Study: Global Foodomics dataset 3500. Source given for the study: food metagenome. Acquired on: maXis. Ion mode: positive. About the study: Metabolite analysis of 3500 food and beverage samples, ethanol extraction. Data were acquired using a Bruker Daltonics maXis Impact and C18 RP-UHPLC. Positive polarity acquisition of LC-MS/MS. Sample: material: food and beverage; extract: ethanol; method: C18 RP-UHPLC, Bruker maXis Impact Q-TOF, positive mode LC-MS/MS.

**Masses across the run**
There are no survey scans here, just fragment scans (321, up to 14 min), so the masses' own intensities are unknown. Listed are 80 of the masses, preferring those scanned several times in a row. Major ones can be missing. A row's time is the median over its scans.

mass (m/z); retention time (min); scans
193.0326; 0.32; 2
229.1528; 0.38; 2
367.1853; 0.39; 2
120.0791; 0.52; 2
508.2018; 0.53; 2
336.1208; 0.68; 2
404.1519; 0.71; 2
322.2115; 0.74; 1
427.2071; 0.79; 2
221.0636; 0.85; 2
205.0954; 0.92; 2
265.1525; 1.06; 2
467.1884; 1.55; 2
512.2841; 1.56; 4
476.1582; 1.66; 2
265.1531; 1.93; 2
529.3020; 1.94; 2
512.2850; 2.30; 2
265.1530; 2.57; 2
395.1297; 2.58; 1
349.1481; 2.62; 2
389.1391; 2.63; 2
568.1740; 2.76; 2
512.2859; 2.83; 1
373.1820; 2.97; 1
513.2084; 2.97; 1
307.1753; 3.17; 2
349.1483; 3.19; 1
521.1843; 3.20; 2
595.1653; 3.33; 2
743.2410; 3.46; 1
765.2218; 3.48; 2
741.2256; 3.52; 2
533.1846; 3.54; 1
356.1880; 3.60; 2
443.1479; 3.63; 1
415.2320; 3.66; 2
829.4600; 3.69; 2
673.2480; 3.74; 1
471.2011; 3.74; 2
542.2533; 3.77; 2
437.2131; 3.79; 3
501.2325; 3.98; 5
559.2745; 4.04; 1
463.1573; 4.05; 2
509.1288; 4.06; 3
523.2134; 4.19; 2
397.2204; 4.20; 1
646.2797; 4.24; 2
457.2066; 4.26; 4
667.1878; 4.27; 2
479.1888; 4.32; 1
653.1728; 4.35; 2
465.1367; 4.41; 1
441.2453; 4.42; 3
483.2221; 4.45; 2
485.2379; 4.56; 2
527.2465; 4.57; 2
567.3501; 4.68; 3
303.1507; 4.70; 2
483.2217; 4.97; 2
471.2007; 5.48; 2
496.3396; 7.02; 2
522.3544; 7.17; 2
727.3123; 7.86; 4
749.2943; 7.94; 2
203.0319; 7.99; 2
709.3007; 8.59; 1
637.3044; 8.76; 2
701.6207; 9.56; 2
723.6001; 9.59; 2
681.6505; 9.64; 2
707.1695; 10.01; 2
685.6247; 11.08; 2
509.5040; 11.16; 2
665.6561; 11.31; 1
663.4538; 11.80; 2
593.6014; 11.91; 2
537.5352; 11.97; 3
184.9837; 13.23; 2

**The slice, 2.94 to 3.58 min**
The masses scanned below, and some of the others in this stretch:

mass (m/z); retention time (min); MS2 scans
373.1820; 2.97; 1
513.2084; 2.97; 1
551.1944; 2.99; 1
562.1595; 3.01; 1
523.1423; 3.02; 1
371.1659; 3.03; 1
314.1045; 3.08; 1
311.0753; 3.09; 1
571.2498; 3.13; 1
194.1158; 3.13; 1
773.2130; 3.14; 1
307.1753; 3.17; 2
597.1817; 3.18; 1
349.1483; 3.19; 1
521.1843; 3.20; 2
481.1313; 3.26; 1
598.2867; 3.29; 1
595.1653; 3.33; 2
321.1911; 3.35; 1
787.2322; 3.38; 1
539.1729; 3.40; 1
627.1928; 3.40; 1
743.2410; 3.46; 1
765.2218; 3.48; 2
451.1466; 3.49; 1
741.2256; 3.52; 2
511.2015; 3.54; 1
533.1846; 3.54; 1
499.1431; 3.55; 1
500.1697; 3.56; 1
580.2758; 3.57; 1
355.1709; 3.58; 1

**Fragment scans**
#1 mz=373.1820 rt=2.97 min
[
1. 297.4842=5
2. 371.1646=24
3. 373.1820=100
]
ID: Ion formula C16H30NaO8+; adduct and structure open. Another ion of the same compound would help confirm this.

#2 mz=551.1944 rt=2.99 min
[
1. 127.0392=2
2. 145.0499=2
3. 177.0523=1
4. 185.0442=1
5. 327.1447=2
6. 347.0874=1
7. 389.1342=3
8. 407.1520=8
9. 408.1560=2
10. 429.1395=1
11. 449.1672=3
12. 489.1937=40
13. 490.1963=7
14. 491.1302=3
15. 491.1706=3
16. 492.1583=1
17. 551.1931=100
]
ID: C21H36NaO15+; most likely C21H36O15 as [M+Na]+. No structure assigned. A better scan would help confirm this. Confidence 0.82.
Peak assignments:
m/z 127.0392 C6H7O3+
m/z 389.1342 C15H26NaO10+
m/z 489.1937 C20H34NaO12+ loss of CH2O3
m/z 491.1302 C18H28NaO14+ loss of C3H8O
m/z 551.1931 C21H36NaO15+ (precursor)

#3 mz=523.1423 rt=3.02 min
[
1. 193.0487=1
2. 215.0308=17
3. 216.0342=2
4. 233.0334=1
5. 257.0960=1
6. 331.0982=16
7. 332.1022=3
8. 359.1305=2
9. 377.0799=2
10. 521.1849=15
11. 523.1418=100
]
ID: [M+Na]+ of C22H28O13; a weak lead is COc1cc2ccc(=O)oc2cc1OC1OC(COC2OC(C)C(O)C(O)C2O)C(O)C(O)C1O or something close to it. Confidence 0.67.
Peak assignments:
m/z 193.0487 C10H9O4+
m/z 377.0799 C16H18NaO9+
m/z 523.1418 C22H28NaO13+ (precursor)

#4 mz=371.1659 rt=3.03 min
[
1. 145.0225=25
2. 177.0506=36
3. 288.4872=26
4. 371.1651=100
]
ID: Ion formula probably C16H28NaO8+. A better scan would help confirm this. Confidence 0.69.

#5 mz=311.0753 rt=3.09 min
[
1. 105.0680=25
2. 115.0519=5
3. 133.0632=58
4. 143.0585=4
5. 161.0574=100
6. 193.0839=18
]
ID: C14H15O8+; most likely C14H14O8 as [M+H]+. No structure assigned. Confidence 0.72.
Peak assignments:
m/z 105.0680 C8H9+
m/z 115.0519 C9H7+
m/z 133.0632 C9H9O+
m/z 161.0574 C10H9O2+
m/z 193.0839 C11H13O3+
Possible structures for C14H14O8 [M+H]+ (probability):
17% COc1cc(C=CCOC(=O)C(=O)C(=O)O)cc(OC)c1O (in silico)
83% other

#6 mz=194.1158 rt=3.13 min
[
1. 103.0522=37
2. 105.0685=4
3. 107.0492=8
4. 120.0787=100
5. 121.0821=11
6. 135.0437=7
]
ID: [M+H]+ of C11H15NO2; best candidate, uncertain: Ethyl L-phenylalanate, CCOC(=O)C(N)Cc1ccccc1. Confidence 0.63. Class: Carboxylic acids and derivatives.
Peak assignments:
m/z 103.0522 C8H7+ loss of C3H9NO2
m/z 105.0685 C8H9+ loss of C3H7NO2
m/z 107.0492 C7H7O+ loss of C4H9NO
m/z 120.0787 C8H10N+ loss of C3H6O2
m/z 135.0437 C8H7O2+ loss of C3H9N
Possible structures for C11H15NO2 [M+H]+ (probability):
63% Ethyl L-phenylalanate, CCOC(=O)C(N)Cc1ccccc1
37% other

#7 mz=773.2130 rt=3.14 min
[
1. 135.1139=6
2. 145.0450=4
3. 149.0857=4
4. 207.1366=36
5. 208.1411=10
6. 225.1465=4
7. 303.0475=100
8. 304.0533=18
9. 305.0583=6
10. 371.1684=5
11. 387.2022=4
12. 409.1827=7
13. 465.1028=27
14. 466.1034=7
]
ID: [M+H]+ of C33H40O21; a weak lead is CC1OC(OCC2OC(Oc3cc(O)c4c(=O)c(OC5OC(CO)C(O)C(O)C5O)c(-c5ccc(O)c(O)c5)oc4c3)C(O)C(O)C2O)C(O)C(O)C1O or something close to it. Confidence 0.53. Class: Flavonoids.
Peak assignments:
m/z 135.1139 C10H15+
m/z 207.1366 C13H19O2+
m/z 225.1465 C13H21O3+
m/z 303.0475 C15H11O7+
m/z 371.1684 C18H27O8+
m/z 409.1827 C21H29O8+

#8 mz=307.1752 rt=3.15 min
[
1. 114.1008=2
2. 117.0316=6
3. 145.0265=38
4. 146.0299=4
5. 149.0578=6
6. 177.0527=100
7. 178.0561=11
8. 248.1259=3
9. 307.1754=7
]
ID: [M+H]+ of C15H22N4O3; best candidate, uncertain: Feruloyl agmatine, COc1cc(C=CC(=O)NCCCCNC(=N)N)ccc1O. Confidence 0.63. Class: Cinnamic acids and derivatives.
Peak assignments:
m/z 117.0316 C8H5O+
m/z 145.0265 C9H5O2+
m/z 149.0578 C9H9O2+
m/z 177.0527 C10H9O3+
m/z 307.1754 C15H23N4O3+ (precursor)
Possible structures for C15H22N4O3 [M+H]+ (probability):
63% Feruloyl agmatine, COc1cc(C=CC(=O)NCCCCNC(=N)N)ccc1O
37% other

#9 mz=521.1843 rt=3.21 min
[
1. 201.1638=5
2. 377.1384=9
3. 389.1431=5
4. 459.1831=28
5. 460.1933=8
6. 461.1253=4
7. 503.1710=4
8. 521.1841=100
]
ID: C20H34NaO14+; most likely C20H34O14 as [M+Na]+. No structure assigned. Confidence 0.97. Class: Saccharolipids.
Peak assignments:
m/z 201.1638 C15H21+
m/z 389.1431 C17H25O10+
m/z 459.1831 C19H32NaO11+ loss of CH2O3
m/z 461.1253 C17H26NaO13+ loss of C3H8O
m/z 503.1710 C20H32NaO13+ loss of H2O
m/z 521.1841 C20H34NaO14+ (precursor)
Possible structures for C20H34O14 [M+Na]+ (probability):
5% CC(C)OC1OC(COC(=O)CC(C)(O)CC(=O)O)C(O)C(OC2OCC(O)C(O)C2O)C1O (in silico)
5% CC(C)OC1OC(COC(=O)CC(C)(O)CC(=O)O)C(O)C(O)C1OC1OCC(O)(CO)C1O (in silico)
90% other

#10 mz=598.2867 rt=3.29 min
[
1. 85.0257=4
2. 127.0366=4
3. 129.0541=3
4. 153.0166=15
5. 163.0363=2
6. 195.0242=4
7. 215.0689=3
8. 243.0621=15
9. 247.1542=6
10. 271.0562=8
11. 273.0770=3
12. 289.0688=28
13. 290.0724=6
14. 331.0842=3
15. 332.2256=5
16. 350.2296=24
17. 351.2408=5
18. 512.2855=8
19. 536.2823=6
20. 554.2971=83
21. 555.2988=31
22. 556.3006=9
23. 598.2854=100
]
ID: Ion formula probably C29H44NO12+.

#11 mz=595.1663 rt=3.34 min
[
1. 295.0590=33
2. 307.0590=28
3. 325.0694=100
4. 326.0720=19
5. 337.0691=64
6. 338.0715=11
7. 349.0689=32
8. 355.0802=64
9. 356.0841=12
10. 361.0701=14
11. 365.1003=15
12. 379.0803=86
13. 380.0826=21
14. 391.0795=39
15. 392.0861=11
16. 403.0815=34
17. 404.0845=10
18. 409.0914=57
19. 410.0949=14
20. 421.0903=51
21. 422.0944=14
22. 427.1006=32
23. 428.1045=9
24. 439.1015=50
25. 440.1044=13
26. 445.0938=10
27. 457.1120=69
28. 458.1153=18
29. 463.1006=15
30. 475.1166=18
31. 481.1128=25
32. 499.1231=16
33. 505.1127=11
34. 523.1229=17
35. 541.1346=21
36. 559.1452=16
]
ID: Ion formula C27H31O15+; adduct and structure open. Confidence 1.00.
Peak assignments:
m/z 295.0590 C17H11O5+
m/z 349.0689 C13H17O11+
m/z 361.0701 C14H17O11+
m/z 379.0803 C14H19O12+
m/z 391.0795 C15H19O12+
m/z 403.0815 C16H19O12+
m/z 409.0914 C15H21O13+
m/z 421.0903 C16H21O13+
m/z 439.1015 C16H23O14+
m/z 445.0938 C18H21O13+
m/z 475.1166 C23H23O11+
m/z 499.1231 C25H23O11+
m/z 523.1229 C27H23O11+

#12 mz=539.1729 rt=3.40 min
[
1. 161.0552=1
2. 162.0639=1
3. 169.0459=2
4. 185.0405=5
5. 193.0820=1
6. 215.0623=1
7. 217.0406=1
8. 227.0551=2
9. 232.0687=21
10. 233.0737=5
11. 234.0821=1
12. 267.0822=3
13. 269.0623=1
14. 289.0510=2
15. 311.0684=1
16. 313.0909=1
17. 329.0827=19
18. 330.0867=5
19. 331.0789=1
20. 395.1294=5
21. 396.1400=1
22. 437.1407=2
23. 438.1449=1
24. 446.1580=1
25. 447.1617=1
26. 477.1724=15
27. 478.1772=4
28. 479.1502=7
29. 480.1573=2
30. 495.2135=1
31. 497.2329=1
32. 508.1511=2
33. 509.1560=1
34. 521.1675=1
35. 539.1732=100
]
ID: [M+Na]+ of C23H32O13; a weak lead is COc1cc(C=CCO)cc(OC)c1OC1OC(COC(=O)CC(C)(O)CC(=O)O)C(O)C(O)C1O or something close to it. Confidence 0.56. Class: Saccharolipids.
Peak assignments:
m/z 227.0551 C10H11O6+
m/z 313.0909 C14H17O8+
m/z 477.1724 C22H30NaO10+ loss of CH2O3
m/z 539.1732 C23H32NaO13+ (precursor)

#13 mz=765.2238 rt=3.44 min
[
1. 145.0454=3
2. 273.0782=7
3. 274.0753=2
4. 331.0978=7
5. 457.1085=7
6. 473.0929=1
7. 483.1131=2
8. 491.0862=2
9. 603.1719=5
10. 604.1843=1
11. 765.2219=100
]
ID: [M+Na]+ of C33H42O19; a weak lead is CC1OC(OC2C(Oc3cc(O)c4c(c3)OC(c3ccc(OC5OC(CO)C(O)C(O)C5O)cc3)CC4=O)OC(CO)C(O)C2O)C(O)C(O)C1O or something close to it. Confidence 0.51. Class: Flavonoids.
Peak assignments:
m/z 145.0454 C4H10NaO4+
m/z 273.0782 C8H17O10+
m/z 491.0862 C15H23O18+
m/z 765.2219 C33H42NaO19+ (precursor)
Possible structures for C33H42O19 [M+Na]+ (probability):
8% CC1OC(OC2C(Oc3cc(O)c4c(c3)OC(c3ccc(OC5OC(CO)C(O)C(O)C5O)cc3)CC4=O)OC(CO)C(O)C2O)C(O)C(O)C1O
5% CC1OC(OCC2OC(Oc3cc(O)c4c(c3)OC(c3ccc(OC5OC(CO)C(O)C(O)C5O)cc3)CC4=O)C(O)C(O)C2O)C(O)C(O)C1O
87% other

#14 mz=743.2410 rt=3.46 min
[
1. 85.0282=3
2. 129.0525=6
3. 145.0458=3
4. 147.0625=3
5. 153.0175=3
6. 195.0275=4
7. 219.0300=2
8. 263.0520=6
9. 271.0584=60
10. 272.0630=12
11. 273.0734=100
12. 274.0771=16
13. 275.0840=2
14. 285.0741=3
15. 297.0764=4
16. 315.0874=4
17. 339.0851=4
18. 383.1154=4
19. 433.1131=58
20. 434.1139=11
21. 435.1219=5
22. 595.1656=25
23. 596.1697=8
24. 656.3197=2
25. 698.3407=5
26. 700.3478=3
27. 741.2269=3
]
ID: Appears at about the same time as scan 13, and the two masses fit one molecule, C33H42O19, as [M+Na]+ there and [M+H]+ here. The ion is then C33H43O19+.
Peak assignments:
m/z 129.0525 C6H9O3+
m/z 195.0275 C9H7O5+
m/z 263.0520 C13H11O6+
m/z 271.0584 C15H11O5+
m/z 273.0734 C15H13O5+
m/z 315.0874 C10H19O11+
m/z 383.1154 C14H23O12+
m/z 435.1219 C21H23O10+
m/z 595.1656 C27H31O15+
Possible structures for C33H42O19 [M+H]+ (probability):
8% CC1OC(OCC2OC(Oc3cc(O)c4c(c3)OC(c3ccc(OC5OC(CO)C(O)C(O)C5O)cc3)CC4=O)C(O)C(O)C2O)C(O)C(O)C1O
8% CC1OC(OC2C(Oc3cc(O)c4c(c3)OC(c3ccc(O)cc3)CC4=O)OC(COC3OC(CO)C(O)C(O)C3O)C(O)C2O)C(O)C(O)C1O (in silico)
6% CC1OC(OC2C(Oc3cc(O)c4c(c3)OC(c3ccc(O)cc3)CC4=O)OC(CO)C(O)C2O)C(O)C(O)C1OC1OC(CO)C(O)C(O)C1O
4% CC1OC(OC2C(Oc3cc(O)c4c(c3)OC(c3ccc(OC5OC(CO)C(O)C(O)C5O)cc3)CC4=O)OC(CO)C(O)C2O)C(O)C(O)C1O
74% other

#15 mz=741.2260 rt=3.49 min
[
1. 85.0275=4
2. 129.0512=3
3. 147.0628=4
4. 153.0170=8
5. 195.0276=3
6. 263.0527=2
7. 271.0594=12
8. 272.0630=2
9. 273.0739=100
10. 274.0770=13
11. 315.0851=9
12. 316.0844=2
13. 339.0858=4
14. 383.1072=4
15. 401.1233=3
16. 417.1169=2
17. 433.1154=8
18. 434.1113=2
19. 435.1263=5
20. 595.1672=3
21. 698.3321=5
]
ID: Ion formula probably C33H41O19+. Confidence 0.51.
Peak assignments:
m/z 147.0628 C6H11O4+
m/z 153.0170 C7H5O4+
m/z 271.0594 C15H11O5+
m/z 273.0739 C15H13O5+
m/z 433.1154 C14H25O15+

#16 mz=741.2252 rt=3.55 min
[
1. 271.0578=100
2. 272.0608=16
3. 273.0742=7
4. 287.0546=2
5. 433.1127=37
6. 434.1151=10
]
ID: Ion formula C33H41O19+; adduct and structure open. Confidence 1.00. Class: Flavonoids.
Peak assignments:
m/z 271.0578 C15H11O5+
m/z 273.0742 C15H13O5+
Possible structures (probability):
15% Pelargonidin 3-robinobioside-5-glucoside, CC1OC(OCC2OC(Oc3cc4c(OC5OC(CO)C(O)C(O)C5O)cc(O)cc4[o+]c3-c3ccc(O)cc3)C(O)C(O)C2O)C(O)C(O)C1O as [M]+
6% CC1OC(OC2C(Oc3cc(O)c4c(=O)cc(-c5ccc(OC6OC(CO)C(O)C(O)C6O)cc5)oc4c3)OC(CO)C(O)C2O)C(O)C(O)C1O as [M+H]+
3% CC1OC(OCC2OC(Oc3cc4c(O)cc(OC5OC(CO)C(O)C(O)C5O)cc4[o+]c3-c3ccc(O)cc3)C(O)C(O)C2O)C(O)C(O)C1O as [M]+
76% other

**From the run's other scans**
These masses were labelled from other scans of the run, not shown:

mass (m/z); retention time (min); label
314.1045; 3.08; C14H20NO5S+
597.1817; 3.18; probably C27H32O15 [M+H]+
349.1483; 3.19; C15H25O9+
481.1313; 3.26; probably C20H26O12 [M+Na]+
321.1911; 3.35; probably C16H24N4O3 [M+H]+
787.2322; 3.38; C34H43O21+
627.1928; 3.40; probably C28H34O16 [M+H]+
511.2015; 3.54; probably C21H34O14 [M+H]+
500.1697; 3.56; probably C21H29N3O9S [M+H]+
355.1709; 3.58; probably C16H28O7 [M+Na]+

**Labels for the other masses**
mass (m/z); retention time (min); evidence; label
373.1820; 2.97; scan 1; probably C16H30NaO8+
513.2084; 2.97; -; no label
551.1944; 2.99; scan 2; probably C21H36O15 [M+Na]+
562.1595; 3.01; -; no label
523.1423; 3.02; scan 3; tentatively COc1cc2ccc(=O)oc2cc1OC1OC(COC2OC(C)C(O)C(O)C2O)C(O)C(O)C1O or an isomer, C22H28O13 [M+Na]+
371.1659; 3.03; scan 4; tentatively C16H28NaO8+
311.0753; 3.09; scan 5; probably C14H14O8 [M+H]+
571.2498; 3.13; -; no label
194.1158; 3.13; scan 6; tentatively Ethyl L-phenylalanate, C11H15NO2 [M+H]+
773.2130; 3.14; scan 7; tentatively CC1OC(OCC2OC(Oc3cc(O)c4c(=O)c(OC5OC(CO)C(O)C(O)C5O)c(-c5ccc(O)c(O)c5)oc4c3)C(O)C(O)C2O)C(O)C(O)C1O or an isomer, C33H40O21 [M+H]+
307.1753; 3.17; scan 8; tentatively Feruloyl agmatine, C15H22N4O3 [M+H]+
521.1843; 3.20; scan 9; probably C20H34O14 [M+Na]+
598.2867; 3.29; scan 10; tentatively C29H44NO12+
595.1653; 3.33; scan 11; C27H31O15+
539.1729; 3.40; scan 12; tentatively COc1cc(C=CCO)cc(OC)c1OC1OC(COC(=O)CC(C)(O)CC(=O)O)C(O)C(O)C1O or an isomer, C23H32O13 [M+Na]+
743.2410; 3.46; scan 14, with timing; probably [M+H]+ of the molecule that gives 765.2218 (C33H42O19)
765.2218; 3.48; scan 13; tentatively CC1OC(OC2C(Oc3cc(O)c4c(c3)OC(c3ccc(OC5OC(CO)C(O)C(O)C5O)cc3)CC4=O)OC(CO)C(O)C2O)C(O)C(O)C1O or an isomer, C33H42O19 [M+Na]+
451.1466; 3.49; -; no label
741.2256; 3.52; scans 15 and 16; tentatively C33H41O19+
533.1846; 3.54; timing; probably [M+Na]+ of the molecule that gives 511.2015 (C21H34O14)
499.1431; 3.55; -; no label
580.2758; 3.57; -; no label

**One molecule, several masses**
- At 3.48 min, 2 masses probably come from one molecule, tentatively CC1OC(OC2C(Oc3cc(O)c4c(c3)OC(c3ccc(OC5OC(CO)C(O)C(O)C5O)cc3)CC4=O)OC(CO)C(O)C2O)C(O)C(O)C1O or an isomer (C33H42O19): 765.2218 [M+Na]+ and 743.2410 [M+H]+.
- At 3.54 min, 2 masses probably come from one molecule, C21H34O14: 511.2015 [M+H]+ and 533.1846 [M+Na]+.